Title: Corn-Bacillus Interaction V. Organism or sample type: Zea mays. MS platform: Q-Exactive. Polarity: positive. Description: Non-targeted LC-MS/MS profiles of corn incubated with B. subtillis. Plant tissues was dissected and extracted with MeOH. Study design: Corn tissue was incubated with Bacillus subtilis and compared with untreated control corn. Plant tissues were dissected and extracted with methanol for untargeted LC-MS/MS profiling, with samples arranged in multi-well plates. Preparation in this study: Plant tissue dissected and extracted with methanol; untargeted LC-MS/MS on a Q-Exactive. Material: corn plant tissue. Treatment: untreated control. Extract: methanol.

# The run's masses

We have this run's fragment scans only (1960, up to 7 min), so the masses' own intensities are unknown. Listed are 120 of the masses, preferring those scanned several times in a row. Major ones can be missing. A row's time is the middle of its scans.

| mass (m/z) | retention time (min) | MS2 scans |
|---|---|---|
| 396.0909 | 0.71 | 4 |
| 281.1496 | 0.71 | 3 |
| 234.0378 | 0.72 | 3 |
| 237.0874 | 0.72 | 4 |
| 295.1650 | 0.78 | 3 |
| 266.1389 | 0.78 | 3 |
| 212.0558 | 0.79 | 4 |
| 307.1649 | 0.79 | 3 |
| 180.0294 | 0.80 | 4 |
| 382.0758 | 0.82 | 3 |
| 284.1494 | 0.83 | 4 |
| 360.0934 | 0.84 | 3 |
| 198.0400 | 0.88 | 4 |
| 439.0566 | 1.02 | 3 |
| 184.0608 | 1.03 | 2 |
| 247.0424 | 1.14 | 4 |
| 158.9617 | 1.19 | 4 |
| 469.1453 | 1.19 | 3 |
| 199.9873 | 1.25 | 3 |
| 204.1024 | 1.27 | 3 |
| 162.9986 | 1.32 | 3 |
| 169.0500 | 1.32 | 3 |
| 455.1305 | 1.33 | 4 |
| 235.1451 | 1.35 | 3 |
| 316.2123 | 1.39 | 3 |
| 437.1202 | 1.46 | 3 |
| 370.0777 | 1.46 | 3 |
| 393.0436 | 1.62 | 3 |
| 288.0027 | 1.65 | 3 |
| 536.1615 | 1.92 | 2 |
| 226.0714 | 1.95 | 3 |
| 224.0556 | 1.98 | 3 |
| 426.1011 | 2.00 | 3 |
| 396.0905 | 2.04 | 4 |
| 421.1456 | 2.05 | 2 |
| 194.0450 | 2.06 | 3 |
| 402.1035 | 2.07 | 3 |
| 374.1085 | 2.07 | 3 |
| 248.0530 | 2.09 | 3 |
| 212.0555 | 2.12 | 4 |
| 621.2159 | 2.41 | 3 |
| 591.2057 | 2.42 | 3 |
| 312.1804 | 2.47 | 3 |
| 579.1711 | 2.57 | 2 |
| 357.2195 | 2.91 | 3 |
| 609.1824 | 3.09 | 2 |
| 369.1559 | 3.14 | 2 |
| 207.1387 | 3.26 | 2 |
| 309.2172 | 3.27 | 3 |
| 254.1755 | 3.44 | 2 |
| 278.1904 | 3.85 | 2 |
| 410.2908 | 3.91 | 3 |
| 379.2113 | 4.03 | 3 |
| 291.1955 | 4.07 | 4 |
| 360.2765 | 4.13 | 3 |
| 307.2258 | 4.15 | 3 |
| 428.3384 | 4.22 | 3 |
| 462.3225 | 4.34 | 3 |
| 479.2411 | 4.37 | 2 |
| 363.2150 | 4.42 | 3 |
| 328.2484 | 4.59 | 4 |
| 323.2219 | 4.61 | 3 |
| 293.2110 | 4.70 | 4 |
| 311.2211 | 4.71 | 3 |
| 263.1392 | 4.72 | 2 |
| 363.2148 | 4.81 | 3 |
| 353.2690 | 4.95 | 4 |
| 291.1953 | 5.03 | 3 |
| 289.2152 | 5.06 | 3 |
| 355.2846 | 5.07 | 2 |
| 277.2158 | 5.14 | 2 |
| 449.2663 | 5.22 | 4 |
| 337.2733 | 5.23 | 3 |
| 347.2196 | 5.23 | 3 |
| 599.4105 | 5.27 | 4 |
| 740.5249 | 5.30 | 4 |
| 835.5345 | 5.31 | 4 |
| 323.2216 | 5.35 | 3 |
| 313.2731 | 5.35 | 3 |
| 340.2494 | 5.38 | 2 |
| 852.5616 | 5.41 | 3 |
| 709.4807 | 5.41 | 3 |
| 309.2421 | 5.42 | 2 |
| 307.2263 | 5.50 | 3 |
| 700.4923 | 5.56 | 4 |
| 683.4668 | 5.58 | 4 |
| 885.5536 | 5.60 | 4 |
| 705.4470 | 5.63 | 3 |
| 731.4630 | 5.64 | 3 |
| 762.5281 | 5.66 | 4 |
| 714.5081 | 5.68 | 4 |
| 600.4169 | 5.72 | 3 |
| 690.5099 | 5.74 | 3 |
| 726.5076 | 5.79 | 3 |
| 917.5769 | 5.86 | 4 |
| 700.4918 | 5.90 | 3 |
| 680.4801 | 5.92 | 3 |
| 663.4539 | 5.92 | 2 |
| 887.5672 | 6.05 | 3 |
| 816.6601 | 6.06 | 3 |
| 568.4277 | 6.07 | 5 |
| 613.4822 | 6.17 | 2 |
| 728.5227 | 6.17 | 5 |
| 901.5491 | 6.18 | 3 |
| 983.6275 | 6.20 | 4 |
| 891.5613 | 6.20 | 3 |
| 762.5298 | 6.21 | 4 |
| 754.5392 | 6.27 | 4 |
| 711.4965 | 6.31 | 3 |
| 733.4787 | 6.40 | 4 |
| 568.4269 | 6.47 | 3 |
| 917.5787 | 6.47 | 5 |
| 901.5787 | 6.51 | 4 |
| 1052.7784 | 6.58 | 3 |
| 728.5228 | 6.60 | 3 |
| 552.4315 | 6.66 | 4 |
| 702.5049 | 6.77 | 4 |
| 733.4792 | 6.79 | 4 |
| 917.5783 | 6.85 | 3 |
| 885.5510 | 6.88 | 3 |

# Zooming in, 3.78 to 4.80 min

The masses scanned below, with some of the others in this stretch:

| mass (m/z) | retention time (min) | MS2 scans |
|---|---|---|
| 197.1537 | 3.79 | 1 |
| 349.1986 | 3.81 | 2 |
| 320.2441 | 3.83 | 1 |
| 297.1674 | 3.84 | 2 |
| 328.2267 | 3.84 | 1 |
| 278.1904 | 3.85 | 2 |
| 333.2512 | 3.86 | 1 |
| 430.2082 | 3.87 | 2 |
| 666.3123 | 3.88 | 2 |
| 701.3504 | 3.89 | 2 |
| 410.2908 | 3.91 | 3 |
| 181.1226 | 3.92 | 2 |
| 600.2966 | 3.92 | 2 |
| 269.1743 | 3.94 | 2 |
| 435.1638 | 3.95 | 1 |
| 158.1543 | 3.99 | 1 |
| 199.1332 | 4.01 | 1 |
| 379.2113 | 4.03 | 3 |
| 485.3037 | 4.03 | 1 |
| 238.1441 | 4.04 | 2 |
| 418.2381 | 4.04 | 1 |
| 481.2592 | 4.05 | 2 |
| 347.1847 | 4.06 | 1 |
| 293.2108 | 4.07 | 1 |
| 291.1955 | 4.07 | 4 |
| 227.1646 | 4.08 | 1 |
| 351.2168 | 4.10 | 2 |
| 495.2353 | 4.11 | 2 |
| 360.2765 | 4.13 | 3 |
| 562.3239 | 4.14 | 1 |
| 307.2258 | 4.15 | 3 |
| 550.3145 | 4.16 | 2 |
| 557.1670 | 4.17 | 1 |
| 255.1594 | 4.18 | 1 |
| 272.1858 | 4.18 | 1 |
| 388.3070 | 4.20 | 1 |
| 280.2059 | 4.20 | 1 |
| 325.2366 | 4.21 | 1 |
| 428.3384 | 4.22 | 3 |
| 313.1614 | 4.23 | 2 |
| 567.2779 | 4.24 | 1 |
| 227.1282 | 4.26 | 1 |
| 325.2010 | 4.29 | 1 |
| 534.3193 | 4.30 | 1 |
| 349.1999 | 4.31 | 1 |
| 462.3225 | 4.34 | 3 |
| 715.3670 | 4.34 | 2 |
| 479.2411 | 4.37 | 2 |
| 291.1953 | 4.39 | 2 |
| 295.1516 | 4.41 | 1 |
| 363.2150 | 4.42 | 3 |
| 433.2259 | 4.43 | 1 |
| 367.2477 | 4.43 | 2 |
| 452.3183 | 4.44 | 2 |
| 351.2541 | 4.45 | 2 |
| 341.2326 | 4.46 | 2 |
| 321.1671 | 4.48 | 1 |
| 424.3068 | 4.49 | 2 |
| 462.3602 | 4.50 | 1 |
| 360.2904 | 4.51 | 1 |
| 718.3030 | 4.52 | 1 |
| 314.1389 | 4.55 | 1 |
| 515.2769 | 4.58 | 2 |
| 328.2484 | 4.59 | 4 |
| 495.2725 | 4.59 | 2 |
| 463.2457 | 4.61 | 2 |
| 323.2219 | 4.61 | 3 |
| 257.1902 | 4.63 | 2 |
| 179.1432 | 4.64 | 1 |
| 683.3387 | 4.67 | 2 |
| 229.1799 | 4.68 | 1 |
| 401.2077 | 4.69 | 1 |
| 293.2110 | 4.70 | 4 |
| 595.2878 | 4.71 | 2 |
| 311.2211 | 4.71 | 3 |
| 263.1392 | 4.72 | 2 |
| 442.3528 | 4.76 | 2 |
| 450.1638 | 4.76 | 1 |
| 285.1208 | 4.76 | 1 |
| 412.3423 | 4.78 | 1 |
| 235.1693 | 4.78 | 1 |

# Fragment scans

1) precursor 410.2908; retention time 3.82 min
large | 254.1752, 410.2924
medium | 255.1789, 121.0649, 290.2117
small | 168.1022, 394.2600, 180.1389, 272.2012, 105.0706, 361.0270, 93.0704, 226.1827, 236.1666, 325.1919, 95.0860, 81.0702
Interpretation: Ion formula probably C23H40NO5+. This scan alone may not settle the call. Estimated probability 0.70.
Assigned peaks:
- m/z 105.0706 C8H9+
- m/z 121.0649 C8H9O+
- m/z 168.1022 C9H14NO2+
- m/z 180.1389 C11H18NO+
- m/z 254.1752 C14H24NO3+
- m/z 290.2117 C18H28NO2+
- m/z 394.2600 C22H36NO5+
- m/z 410.2924 C23H40NO5+ precursor

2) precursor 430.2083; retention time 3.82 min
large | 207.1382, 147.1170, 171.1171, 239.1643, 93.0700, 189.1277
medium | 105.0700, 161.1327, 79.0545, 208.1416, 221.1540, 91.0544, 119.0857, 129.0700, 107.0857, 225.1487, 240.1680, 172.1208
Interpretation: Likely formula C20H28O9 ([M+NH4]+, ion C20H32NO9+). Estimated probability 0.83.
Assigned peaks:
- m/z 79.0545 C6H7+
- m/z 91.0544 C7H7+
- m/z 93.0700 C7H9+
- m/z 105.0700 C8H9+
- m/z 107.0857 C8H11+
- m/z 119.0857 C9H11+
- m/z 129.0700 C10H9+
- m/z 147.1170 C11H15+
- m/z 161.1327 C12H17+
- m/z 171.1171 C13H15+
- m/z 189.1277 C13H17O+
- m/z 207.1382 C13H19O2+
- m/z 221.1540 C14H21O2+
- m/z 225.1487 C13H21O3+
- m/z 239.1643 C14H23O3+

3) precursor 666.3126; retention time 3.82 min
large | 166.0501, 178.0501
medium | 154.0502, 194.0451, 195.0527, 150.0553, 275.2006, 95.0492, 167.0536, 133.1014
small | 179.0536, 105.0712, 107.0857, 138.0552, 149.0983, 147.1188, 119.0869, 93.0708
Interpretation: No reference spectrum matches. No confident formula. Low-mass fragments fit 154.0502 C7H8NO3+, 138.0552 C7H8NO2+, 133.1014 C10H13+, 107.0857 C8H11+.

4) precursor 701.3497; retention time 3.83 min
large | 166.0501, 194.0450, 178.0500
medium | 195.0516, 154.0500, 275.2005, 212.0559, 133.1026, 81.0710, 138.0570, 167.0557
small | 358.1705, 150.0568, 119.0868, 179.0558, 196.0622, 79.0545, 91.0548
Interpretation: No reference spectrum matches. Formula candidates: C40H47F2N4O5+, score 0.42. Low-mass fragments fit 154.0500 C7H8NO3+, 79.0545 C6H7+.

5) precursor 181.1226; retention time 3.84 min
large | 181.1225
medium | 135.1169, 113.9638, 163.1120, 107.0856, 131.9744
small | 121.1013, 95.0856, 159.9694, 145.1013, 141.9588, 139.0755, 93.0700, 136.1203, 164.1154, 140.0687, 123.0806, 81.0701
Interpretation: [M+H]+ of C11H16O2, probably Dihydroactinidiolide, CC1(C)CCCC2(C)OC(=O)C=C12. Estimated probability 0.80. Likely class: Benzofurans.
Candidates for C11H16O2 [M+H]+, with the chance of each:
- Dihydroactinidiolide, CC1(C)CCCC2(C)OC(=O)C=C12 (0.80)
- not listed (0.20)
Assigned peaks:
- m/z 81.0701 C6H9+
- m/z 93.0700 C7H9+
- m/z 95.0856 C7H11+
- m/z 107.0856 C8H11+
- m/z 123.0806 C8H11O+
- m/z 135.1169 C10H15+
- m/z 139.0755 C8H11O2+
- m/z 145.1013 C11H13+
- m/z 163.1120 C11H15O+
- m/z 181.1225 C11H17O2+ precursor

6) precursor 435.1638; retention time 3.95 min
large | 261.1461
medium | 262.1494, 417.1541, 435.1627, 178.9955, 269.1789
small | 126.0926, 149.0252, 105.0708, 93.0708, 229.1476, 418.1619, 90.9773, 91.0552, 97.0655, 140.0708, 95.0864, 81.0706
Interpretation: Comes out with scan 2, and together they fit one molecule, C20H28O9, as [M+NH4]+ there and [M+Na]+ here. That would make the ion C20H28NaO9+.
Assigned peaks:
- m/z 178.9955 C6H4NaO5+
- m/z 261.1461 C14H22NaO3+
- m/z 417.1541 C20H26NaO8+
- m/z 435.1627 C20H28NaO9+ precursor

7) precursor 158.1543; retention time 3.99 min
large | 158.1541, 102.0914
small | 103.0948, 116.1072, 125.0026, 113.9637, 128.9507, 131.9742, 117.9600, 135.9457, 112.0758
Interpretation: Likely formula C9H19NO ([M+H]+, ion C9H20NO+). Estimated probability 0.97.
Assigned peaks:
- m/z 102.0914 C5H12NO+
- m/z 158.1541 C9H20NO+ precursor

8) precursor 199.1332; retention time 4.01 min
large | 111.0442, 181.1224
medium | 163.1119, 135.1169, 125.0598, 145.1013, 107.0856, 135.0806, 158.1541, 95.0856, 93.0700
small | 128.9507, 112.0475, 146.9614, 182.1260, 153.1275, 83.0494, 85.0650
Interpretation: The ion is C11H19O3+. Estimated probability 1.00.
Assigned peaks:
- m/z 83.0494 C5H7O+
- m/z 85.0650 C5H9O+
- m/z 93.0700 C7H9+
- m/z 95.0856 C7H11+
- m/z 107.0856 C8H11+
- m/z 111.0442 C6H7O2+
- m/z 125.0598 C7H9O2+
- m/z 135.0806 C9H11O+
- m/z 135.1169 C10H15+
- m/z 145.1013 C11H13+
- m/z 153.1275 C10H17O+
- m/z 163.1119 C11H15O+
- m/z 181.1224 C11H17O2+

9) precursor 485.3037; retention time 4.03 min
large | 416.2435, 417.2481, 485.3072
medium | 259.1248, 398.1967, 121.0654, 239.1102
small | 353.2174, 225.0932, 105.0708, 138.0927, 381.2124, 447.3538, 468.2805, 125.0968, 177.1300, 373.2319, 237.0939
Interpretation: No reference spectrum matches. No confident formula. Low-mass fragments fit 121.0654 C8H9O+, 105.0708 C8H9+.

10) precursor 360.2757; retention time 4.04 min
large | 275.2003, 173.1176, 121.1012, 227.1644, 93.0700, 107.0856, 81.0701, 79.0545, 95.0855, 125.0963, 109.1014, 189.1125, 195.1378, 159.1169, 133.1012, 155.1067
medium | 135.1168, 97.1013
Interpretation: Likely formula C19H34O5 ([M+NH4]+, ion C19H38NO5+). Estimated probability 0.92.
Assigned peaks:
- m/z 79.0545 C6H7+
- m/z 81.0701 C6H9+
- m/z 93.0700 C7H9+
- m/z 95.0855 C7H11+
- m/z 97.1013 C7H13+
- m/z 107.0856 C8H11+
- m/z 109.1014 C8H13+
- m/z 125.0963 C8H13O+
- m/z 133.1012 C10H13+
- m/z 135.1168 C10H15+
- m/z 155.1067 C9H15O2+
- m/z 159.1169 C12H15+
- m/z 173.1176 C9H17O3+
- m/z 189.1125 C9H17O4+
- m/z 195.1378 C12H19O2+
- m/z 227.1644 C13H23O3+
- m/z 275.2003 C18H27O2+

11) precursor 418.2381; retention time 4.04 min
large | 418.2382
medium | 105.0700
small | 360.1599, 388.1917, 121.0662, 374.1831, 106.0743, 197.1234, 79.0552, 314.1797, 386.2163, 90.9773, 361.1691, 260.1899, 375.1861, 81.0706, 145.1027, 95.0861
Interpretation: Ion formula probably C27H32NO3+. Estimated probability 0.81.
Assigned peaks:
- m/z 79.0552 C6H7+
- m/z 105.0700 C8H9+
- m/z 360.1599 C23H22NO3+
- m/z 388.1917 C25H26NO3+
- m/z 418.2382 C27H32NO3+ precursor

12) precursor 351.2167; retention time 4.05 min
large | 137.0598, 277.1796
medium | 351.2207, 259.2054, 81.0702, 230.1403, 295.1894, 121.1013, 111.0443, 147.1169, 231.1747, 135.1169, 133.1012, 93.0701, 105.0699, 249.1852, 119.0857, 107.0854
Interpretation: The ion is C20H31O5+. Estimated probability 0.98.
Assigned peaks:
- m/z 81.0702 C6H9+
- m/z 93.0701 C7H9+
- m/z 105.0699 C8H9+
- m/z 107.0854 C8H11+
- m/z 111.0443 C6H7O2+
- m/z 119.0857 C9H11+
- m/z 133.1012 C10H13+
- m/z 135.1169 C10H15+
- m/z 137.0598 C8H9O2+
- m/z 147.1169 C11H15+
- m/z 231.1747 C16H23O+
- m/z 249.1852 C16H25O2+
- m/z 259.2054 C18H27O+
- m/z 277.1796 C17H25O3+
- m/z 295.1894 C17H27O4+
- m/z 351.2207 C20H31O5+ precursor

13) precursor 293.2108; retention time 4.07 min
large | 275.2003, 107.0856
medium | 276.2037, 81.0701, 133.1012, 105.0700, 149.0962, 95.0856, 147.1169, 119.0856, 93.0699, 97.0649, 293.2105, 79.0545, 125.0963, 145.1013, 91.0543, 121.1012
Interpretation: The ion is C18H29O3+. Estimated probability 0.99.
Assigned peaks:
- m/z 79.0545 C6H7+
- m/z 81.0701 C6H9+
- m/z 91.0543 C7H7+
- m/z 93.0699 C7H9+
- m/z 95.0856 C7H11+
- m/z 97.0649 C6H9O+
- m/z 105.0700 C8H9+
- m/z 107.0856 C8H11+
- m/z 119.0856 C9H11+
- m/z 125.0963 C8H13O+
- m/z 133.1012 C10H13+
- m/z 145.1013 C11H13+
- m/z 147.1169 C11H15+
- m/z 149.0962 C10H13O+
- m/z 275.2003 C18H27O2+
- m/z 293.2105 C18H29O3+ precursor

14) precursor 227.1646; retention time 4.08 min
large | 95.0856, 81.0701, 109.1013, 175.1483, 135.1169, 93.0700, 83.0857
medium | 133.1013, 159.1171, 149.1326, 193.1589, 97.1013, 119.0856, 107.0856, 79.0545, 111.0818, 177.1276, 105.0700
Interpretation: The ion is C13H23O3+. Estimated probability 1.00.
Assigned peaks:
- m/z 79.0545 C6H7+
- m/z 81.0701 C6H9+
- m/z 83.0857 C6H11+
- m/z 93.0700 C7H9+
- m/z 95.0856 C7H11+
- m/z 97.1013 C7H13+
- m/z 105.0700 C8H9+
- m/z 107.0856 C8H11+
- m/z 109.1013 C8H13+
- m/z 119.0856 C9H11+
- m/z 133.1013 C10H13+
- m/z 135.1169 C10H15+
- m/z 149.1326 C11H17+
- m/z 159.1171 C12H15+
- m/z 177.1276 C12H17O+

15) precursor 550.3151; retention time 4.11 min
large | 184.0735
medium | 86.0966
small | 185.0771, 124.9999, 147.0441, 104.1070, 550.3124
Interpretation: The ion is C26H49NO9P+. Estimated probability 0.92.
Assigned peaks:
- m/z 86.0966 C5H12N+
- m/z 124.9999 C2H6O4P+
- m/z 147.0441 C9H7O2+
- m/z 184.0735 C5H15NO4P+
- m/z 550.3124 C26H49NO9P+ precursor

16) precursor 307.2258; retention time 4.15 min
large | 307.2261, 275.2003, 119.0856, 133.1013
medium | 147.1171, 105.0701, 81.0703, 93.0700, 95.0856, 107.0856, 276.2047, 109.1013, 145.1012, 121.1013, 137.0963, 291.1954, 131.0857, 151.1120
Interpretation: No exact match. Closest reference: FA 18:2;O3 ([M+H-2H2O]+ 293.2111), shifted by +14.0157 (+CH2). That gives C19H31O3+. Reads as one more CH2 (methylated form or homolog). The formula is firmer than the structure.
Assigned peaks:
- m/z 81.0703 C6H9+
- m/z 93.0700 C7H9+
- m/z 95.0856 C7H11+
- m/z 105.0701 C8H9+
- m/z 107.0856 C8H11+
- m/z 109.1013 C8H13+
- m/z 119.0856 C9H11+
- m/z 131.0857 C10H11+
- m/z 133.1013 C10H13+
- m/z 137.0963 C9H13O+
- m/z 145.1012 C11H13+
- m/z 147.1171 C11H15+
- m/z 151.1120 C10H15O+
- m/z 275.2003 C18H27O2+
- m/z 307.2261 C19H31O3+ precursor

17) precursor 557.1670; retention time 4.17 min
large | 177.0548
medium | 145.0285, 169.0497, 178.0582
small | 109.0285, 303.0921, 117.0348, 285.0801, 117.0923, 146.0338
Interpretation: The ion is C28H29O12+. Estimated probability 0.91.
Assigned peaks:
- m/z 145.0285 C9H5O2+
- m/z 169.0497 C8H9O4+
- m/z 177.0548 C10H9O3+

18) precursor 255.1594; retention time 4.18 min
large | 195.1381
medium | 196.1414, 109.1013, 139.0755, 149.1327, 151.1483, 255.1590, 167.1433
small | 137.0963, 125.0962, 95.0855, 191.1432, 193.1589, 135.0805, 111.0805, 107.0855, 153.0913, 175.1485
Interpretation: Likely formula C14H22O4 ([M+H]+, ion C14H23O4+). Estimated probability 0.90.
Assigned peaks:
- m/z 95.0855 C7H11+
- m/z 109.1013 C8H13+
- m/z 125.0962 C8H13O+
- m/z 137.0963 C9H13O+
- m/z 139.0755 C8H11O2+
- m/z 149.1327 C11H17+
- m/z 151.1483 C11H19+
- m/z 167.1433 C11H19O+
- m/z 195.1381 C12H19O2+
- m/z 255.1590 C14H23O4+ precursor

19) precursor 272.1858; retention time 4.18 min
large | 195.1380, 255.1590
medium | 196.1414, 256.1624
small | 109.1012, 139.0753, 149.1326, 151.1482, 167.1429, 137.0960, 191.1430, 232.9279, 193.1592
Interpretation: Comes out with scan 18, and the two masses fit one molecule, C14H22O4, as [M+H]+ there and [M+NH4]+ here. The ion is then C14H26NO4+.
Assigned peaks:
- m/z 109.1012 C8H13+
- m/z 139.0753 C8H11O2+
- m/z 149.1326 C11H17+
- m/z 151.1482 C11H19+
- m/z 195.1380 C12H19O2+
- m/z 255.1590 C14H23O4+

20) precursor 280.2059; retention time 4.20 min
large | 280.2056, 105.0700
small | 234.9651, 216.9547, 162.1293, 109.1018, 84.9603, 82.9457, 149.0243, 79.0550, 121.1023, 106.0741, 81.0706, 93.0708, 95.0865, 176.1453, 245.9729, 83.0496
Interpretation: The ion is C20H26N+. Estimated probability 0.97.
Assigned peaks:
- m/z 79.0550 C6H7+
- m/z 105.0700 C8H9+
- m/z 109.1018 C8H13+
- m/z 280.2056 C20H26N+ precursor

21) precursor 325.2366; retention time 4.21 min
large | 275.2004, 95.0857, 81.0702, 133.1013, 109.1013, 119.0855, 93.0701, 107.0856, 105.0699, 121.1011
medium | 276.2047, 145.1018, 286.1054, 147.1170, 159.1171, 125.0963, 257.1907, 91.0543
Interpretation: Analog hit: FA 18:2;O3 | [M+H-H2O]+ | delta +14.0157 | +CH2. Ion formula C19H33O4+. Likely change: one more CH2 (methylated form or homolog). The scaffold is a hypothesis.
Assigned peaks:
- m/z 81.0702 C6H9+
- m/z 91.0543 C7H7+
- m/z 93.0701 C7H9+
- m/z 95.0857 C7H11+
- m/z 105.0699 C8H9+
- m/z 107.0856 C8H11+
- m/z 109.1013 C8H13+
- m/z 119.0855 C9H11+
- m/z 125.0963 C8H13O+
- m/z 133.1013 C10H13+
- m/z 145.1018 C11H13+
- m/z 147.1170 C11H15+
- m/z 159.1171 C12H15+
- m/z 257.1907 C18H25O+
- m/z 275.2004 C18H27O2+

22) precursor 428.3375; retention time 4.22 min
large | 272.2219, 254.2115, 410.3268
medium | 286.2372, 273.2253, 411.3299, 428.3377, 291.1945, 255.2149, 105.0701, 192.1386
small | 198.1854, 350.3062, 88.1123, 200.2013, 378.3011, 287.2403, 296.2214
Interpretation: Ion formula probably C24H46NO5+. Estimated probability 0.88.
Assigned peaks:
- m/z 88.1123 C5H14N+
- m/z 105.0701 C8H9+
- m/z 192.1386 C12H18NO+
- m/z 198.1854 C12H24NO+
- m/z 200.2013 C12H26NO+
- m/z 254.2115 C15H28NO2+
- m/z 272.2219 C15H30NO3+
- m/z 286.2372 C16H32NO3+
- m/z 296.2214 C17H30NO3+
- m/z 350.3062 C22H40NO2+
- m/z 378.3011 C23H40NO3+
- m/z 410.3268 C24H44NO4+
- m/z 428.3377 C24H46NO5+ precursor

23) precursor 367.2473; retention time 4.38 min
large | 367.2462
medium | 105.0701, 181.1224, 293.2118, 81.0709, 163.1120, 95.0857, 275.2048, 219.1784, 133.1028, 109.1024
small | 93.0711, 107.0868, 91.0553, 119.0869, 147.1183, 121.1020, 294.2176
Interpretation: The ion is C21H35O5+. Estimated probability 0.99.
Candidates for C21H34O5 [M+H]+, with the chance of each:
- Cortolone, CC12CCC(O)CC1CCC1C2C(=O)CC2(C)C1CCC2(O)C(O)CO (0.19)
- not listed (0.81)
Assigned peaks:
- m/z 81.0709 C6H9+
- m/z 95.0857 C7H11+
- m/z 105.0701 C8H9+
- m/z 163.1120 C11H15O+
- m/z 181.1224 C11H17O2+
- m/z 293.2118 C18H29O3+
- m/z 367.2462 C21H35O5+ precursor

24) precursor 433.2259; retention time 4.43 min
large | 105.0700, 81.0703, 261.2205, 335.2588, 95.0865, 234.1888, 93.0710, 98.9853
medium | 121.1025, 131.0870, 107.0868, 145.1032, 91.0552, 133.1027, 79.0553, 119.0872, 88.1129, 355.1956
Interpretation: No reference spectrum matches. No confident formula. Low-mass fragments fit 105.0700 C8H9+, 88.1129 C5H14N+, 81.0703 C6H9+.

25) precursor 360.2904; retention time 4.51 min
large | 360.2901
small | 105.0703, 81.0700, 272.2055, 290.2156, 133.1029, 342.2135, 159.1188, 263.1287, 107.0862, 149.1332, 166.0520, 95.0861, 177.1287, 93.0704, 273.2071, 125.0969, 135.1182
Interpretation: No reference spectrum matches. No confident formula. Low-mass fragments fit 149.1332 C11H17+, 125.0969 C8H13O+, 107.0862 C8H11+, 105.0703 C8H9+, 95.0861 C7H11+, 93.0704 C7H9+, 81.0700 C6H9+.

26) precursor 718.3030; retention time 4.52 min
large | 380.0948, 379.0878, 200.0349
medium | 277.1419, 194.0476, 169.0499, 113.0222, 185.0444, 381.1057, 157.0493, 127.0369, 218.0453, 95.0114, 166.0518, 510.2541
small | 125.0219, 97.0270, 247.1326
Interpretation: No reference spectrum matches. No confident formula.

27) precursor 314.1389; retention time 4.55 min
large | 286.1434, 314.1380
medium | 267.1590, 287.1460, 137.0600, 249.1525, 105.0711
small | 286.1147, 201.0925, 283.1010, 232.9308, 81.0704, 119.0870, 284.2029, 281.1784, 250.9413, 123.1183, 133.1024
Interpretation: Likely formula C18H19NO4 ([M+H]+, ion C18H20NO4+). Estimated probability 0.85.
Assigned peaks:
- m/z 137.0600 C8H9O2+
- m/z 286.1434 C17H20NO3+
- m/z 314.1380 C18H20NO4+ precursor

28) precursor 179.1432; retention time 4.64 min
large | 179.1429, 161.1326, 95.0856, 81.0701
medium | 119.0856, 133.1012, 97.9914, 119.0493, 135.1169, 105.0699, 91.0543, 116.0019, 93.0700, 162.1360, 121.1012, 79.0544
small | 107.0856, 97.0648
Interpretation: The ion is C12H19O+. May be an in-source fragment. Estimated probability 1.00.
Assigned peaks:
- m/z 79.0544 C6H7+
- m/z 81.0701 C6H9+
- m/z 91.0543 C7H7+
- m/z 93.0700 C7H9+
- m/z 95.0856 C7H11+
- m/z 97.0648 C6H9O+
- m/z 105.0699 C8H9+
- m/z 107.0856 C8H11+
- m/z 119.0856 C9H11+
- m/z 133.1012 C10H13+
- m/z 135.1169 C10H15+
- m/z 161.1326 C12H17+
- m/z 179.1429 C12H19O+ precursor

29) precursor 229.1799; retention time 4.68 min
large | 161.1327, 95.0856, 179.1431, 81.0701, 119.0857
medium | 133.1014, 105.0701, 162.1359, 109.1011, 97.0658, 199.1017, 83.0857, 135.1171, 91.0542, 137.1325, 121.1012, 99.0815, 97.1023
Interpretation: Likely formula C13H24O3 ([M+H]+, ion C13H25O3+). Estimated probability 0.97.
Candidates for C13H24O3 [M+H]+, with the chance of each:
- methyl 11-oxododecanoate, COC(=O)CCCCCCCCCC(C)=O (0.34)
- not listed (0.66)
Assigned peaks:
- m/z 81.0701 C6H9+
- m/z 83.0857 C6H11+
- m/z 91.0542 C7H7+
- m/z 95.0856 C7H11+
- m/z 97.0658 C6H9O+
- m/z 99.0815 C6H11O+
- m/z 105.0701 C8H9+
- m/z 109.1011 C8H13+
- m/z 119.0857 C9H11+
- m/z 133.1014 C10H13+
- m/z 135.1171 C10H15+
- m/z 137.1325 C10H17+
- m/z 161.1327 C12H17+
- m/z 179.1431 C12H19O+

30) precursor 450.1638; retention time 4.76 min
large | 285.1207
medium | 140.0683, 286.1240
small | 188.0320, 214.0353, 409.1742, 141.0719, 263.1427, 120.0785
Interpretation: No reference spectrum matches. Formula candidates: C22H25N3NaO6+, score 0.11.

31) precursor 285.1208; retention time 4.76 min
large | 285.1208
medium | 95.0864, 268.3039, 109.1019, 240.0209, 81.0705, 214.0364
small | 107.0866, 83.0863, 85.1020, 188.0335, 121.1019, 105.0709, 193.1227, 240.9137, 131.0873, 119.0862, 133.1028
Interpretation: Likely formula C14H18N2O3 ([M+Na]+, ion C14H18N2NaO3+). Another ion of the same compound would help confirm this. Estimated probability 0.84.
Assigned peaks:
- m/z 81.0705 C6H9+
- m/z 83.0863 C6H11+
- m/z 85.1020 C6H13+
- m/z 95.0864 C7H11+
- m/z 105.0709 C8H9+
- m/z 107.0866 C8H11+
- m/z 109.1019 C8H13+
- m/z 119.0862 C9H11+
- m/z 188.0335 C10H6NO3+
- m/z 193.1227 C12H17O2+
- m/z 285.1208 C14H18N2NaO3+ precursor

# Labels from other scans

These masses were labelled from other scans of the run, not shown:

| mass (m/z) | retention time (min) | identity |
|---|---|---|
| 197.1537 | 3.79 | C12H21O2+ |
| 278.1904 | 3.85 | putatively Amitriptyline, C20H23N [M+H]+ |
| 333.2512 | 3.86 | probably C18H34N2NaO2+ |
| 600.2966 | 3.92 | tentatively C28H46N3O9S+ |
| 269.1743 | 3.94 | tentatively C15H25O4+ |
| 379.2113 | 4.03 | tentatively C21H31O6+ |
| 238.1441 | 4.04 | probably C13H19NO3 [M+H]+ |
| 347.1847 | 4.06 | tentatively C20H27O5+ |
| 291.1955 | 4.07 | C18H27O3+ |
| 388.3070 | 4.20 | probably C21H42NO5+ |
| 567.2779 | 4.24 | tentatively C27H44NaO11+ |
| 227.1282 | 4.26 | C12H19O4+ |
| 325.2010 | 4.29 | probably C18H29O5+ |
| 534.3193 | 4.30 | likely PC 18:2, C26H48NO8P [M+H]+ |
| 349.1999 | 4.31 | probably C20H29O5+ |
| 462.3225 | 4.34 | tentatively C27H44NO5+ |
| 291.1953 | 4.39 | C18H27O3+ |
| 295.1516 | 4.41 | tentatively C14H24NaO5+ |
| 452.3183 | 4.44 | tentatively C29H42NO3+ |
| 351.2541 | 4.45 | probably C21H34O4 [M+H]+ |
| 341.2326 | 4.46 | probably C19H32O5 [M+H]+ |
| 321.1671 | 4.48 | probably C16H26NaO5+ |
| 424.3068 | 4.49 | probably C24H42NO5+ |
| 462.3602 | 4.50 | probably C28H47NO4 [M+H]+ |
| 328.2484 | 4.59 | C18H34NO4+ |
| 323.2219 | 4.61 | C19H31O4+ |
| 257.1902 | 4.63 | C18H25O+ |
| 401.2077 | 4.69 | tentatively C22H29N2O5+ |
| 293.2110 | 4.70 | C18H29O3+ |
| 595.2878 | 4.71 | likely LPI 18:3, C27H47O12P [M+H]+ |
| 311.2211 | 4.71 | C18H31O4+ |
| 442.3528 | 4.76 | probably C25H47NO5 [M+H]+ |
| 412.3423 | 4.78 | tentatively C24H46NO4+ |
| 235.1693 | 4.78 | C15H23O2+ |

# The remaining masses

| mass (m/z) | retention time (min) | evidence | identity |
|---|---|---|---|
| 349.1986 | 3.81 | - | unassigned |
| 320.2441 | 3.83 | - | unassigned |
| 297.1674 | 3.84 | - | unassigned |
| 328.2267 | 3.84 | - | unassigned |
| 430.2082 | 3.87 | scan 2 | probably C20H28O9 [M+NH4]+ |
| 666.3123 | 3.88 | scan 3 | unassigned |
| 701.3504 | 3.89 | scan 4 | unassigned |
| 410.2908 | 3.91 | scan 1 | tentatively C23H40NO5+ |
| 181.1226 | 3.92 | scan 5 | likely Dihydroactinidiolide, C11H16O2 [M+H]+ |
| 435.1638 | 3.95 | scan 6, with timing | probably [M+Na]+ of the molecule that gives 430.2082 (C20H28O9) |
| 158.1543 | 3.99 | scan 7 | probably C9H19NO [M+H]+ |
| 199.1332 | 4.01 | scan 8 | C11H19O3+ |
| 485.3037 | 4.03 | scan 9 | unassigned |
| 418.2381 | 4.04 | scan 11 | tentatively C27H32NO3+ |
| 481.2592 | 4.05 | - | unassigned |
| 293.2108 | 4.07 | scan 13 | C18H29O3+ |
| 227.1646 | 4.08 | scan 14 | C13H23O3+ |
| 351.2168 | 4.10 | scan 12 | C20H31O5+ |
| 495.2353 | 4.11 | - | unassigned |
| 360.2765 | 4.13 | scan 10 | probably C19H34O5 [M+NH4]+ |
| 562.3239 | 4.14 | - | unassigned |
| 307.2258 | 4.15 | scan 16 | C19H31O3+ |
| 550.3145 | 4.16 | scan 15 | C26H49NO9P+ |
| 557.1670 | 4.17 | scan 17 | C28H29O12+ |
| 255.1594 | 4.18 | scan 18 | probably C14H22O4 [M+H]+ |
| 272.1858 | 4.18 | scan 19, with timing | probably [M+NH4]+ of the molecule that gives 255.1594 (C14H22O4) |
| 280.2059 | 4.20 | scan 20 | C20H26N+ |
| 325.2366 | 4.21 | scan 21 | C19H33O4+ |
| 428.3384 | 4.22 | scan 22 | tentatively C24H46NO5+ |
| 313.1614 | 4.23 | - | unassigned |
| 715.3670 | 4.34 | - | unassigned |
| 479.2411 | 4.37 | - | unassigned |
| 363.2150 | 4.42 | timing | probably [M+Na]+ of the molecule that gives 341.2326 (C19H32O5) |
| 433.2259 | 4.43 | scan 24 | unassigned |
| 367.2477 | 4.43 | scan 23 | C21H35O5+ |
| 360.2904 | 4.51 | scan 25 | unassigned |
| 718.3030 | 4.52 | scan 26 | unassigned |
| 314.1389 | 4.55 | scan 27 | probably C18H19NO4 [M+H]+ |
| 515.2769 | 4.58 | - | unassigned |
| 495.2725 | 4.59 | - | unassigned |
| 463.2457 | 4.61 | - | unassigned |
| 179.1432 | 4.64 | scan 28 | C12H19O+ |
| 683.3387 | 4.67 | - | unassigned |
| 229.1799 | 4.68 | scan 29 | probably C13H24O3 [M+H]+ |
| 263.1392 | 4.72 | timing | probably [M+H]+ of the molecule that gives 285.1208 (C14H18N2O3) |
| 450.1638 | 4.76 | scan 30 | unassigned |
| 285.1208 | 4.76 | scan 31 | probably C14H18N2O3 [M+Na]+ |

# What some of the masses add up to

- At 3.87 min, 2 masses probably come from one molecule, C20H28O9: 430.2082 [M+NH4]+ and 435.1638 [M+Na]+.
- At 4.18 min, 2 masses probably come from one molecule, C14H22O4: 255.1594 [M+H]+ and 272.1858 [M+NH4]+.
- At 4.46 min, 2 masses probably come from one molecule, C19H32O5: 341.2326 [M+H]+ and 363.2150 [M+Na]+.
- At 4.76 min, 2 masses probably come from one molecule, C14H18N2O3: 285.1208 [M+Na]+ and 263.1392 [M+H]+.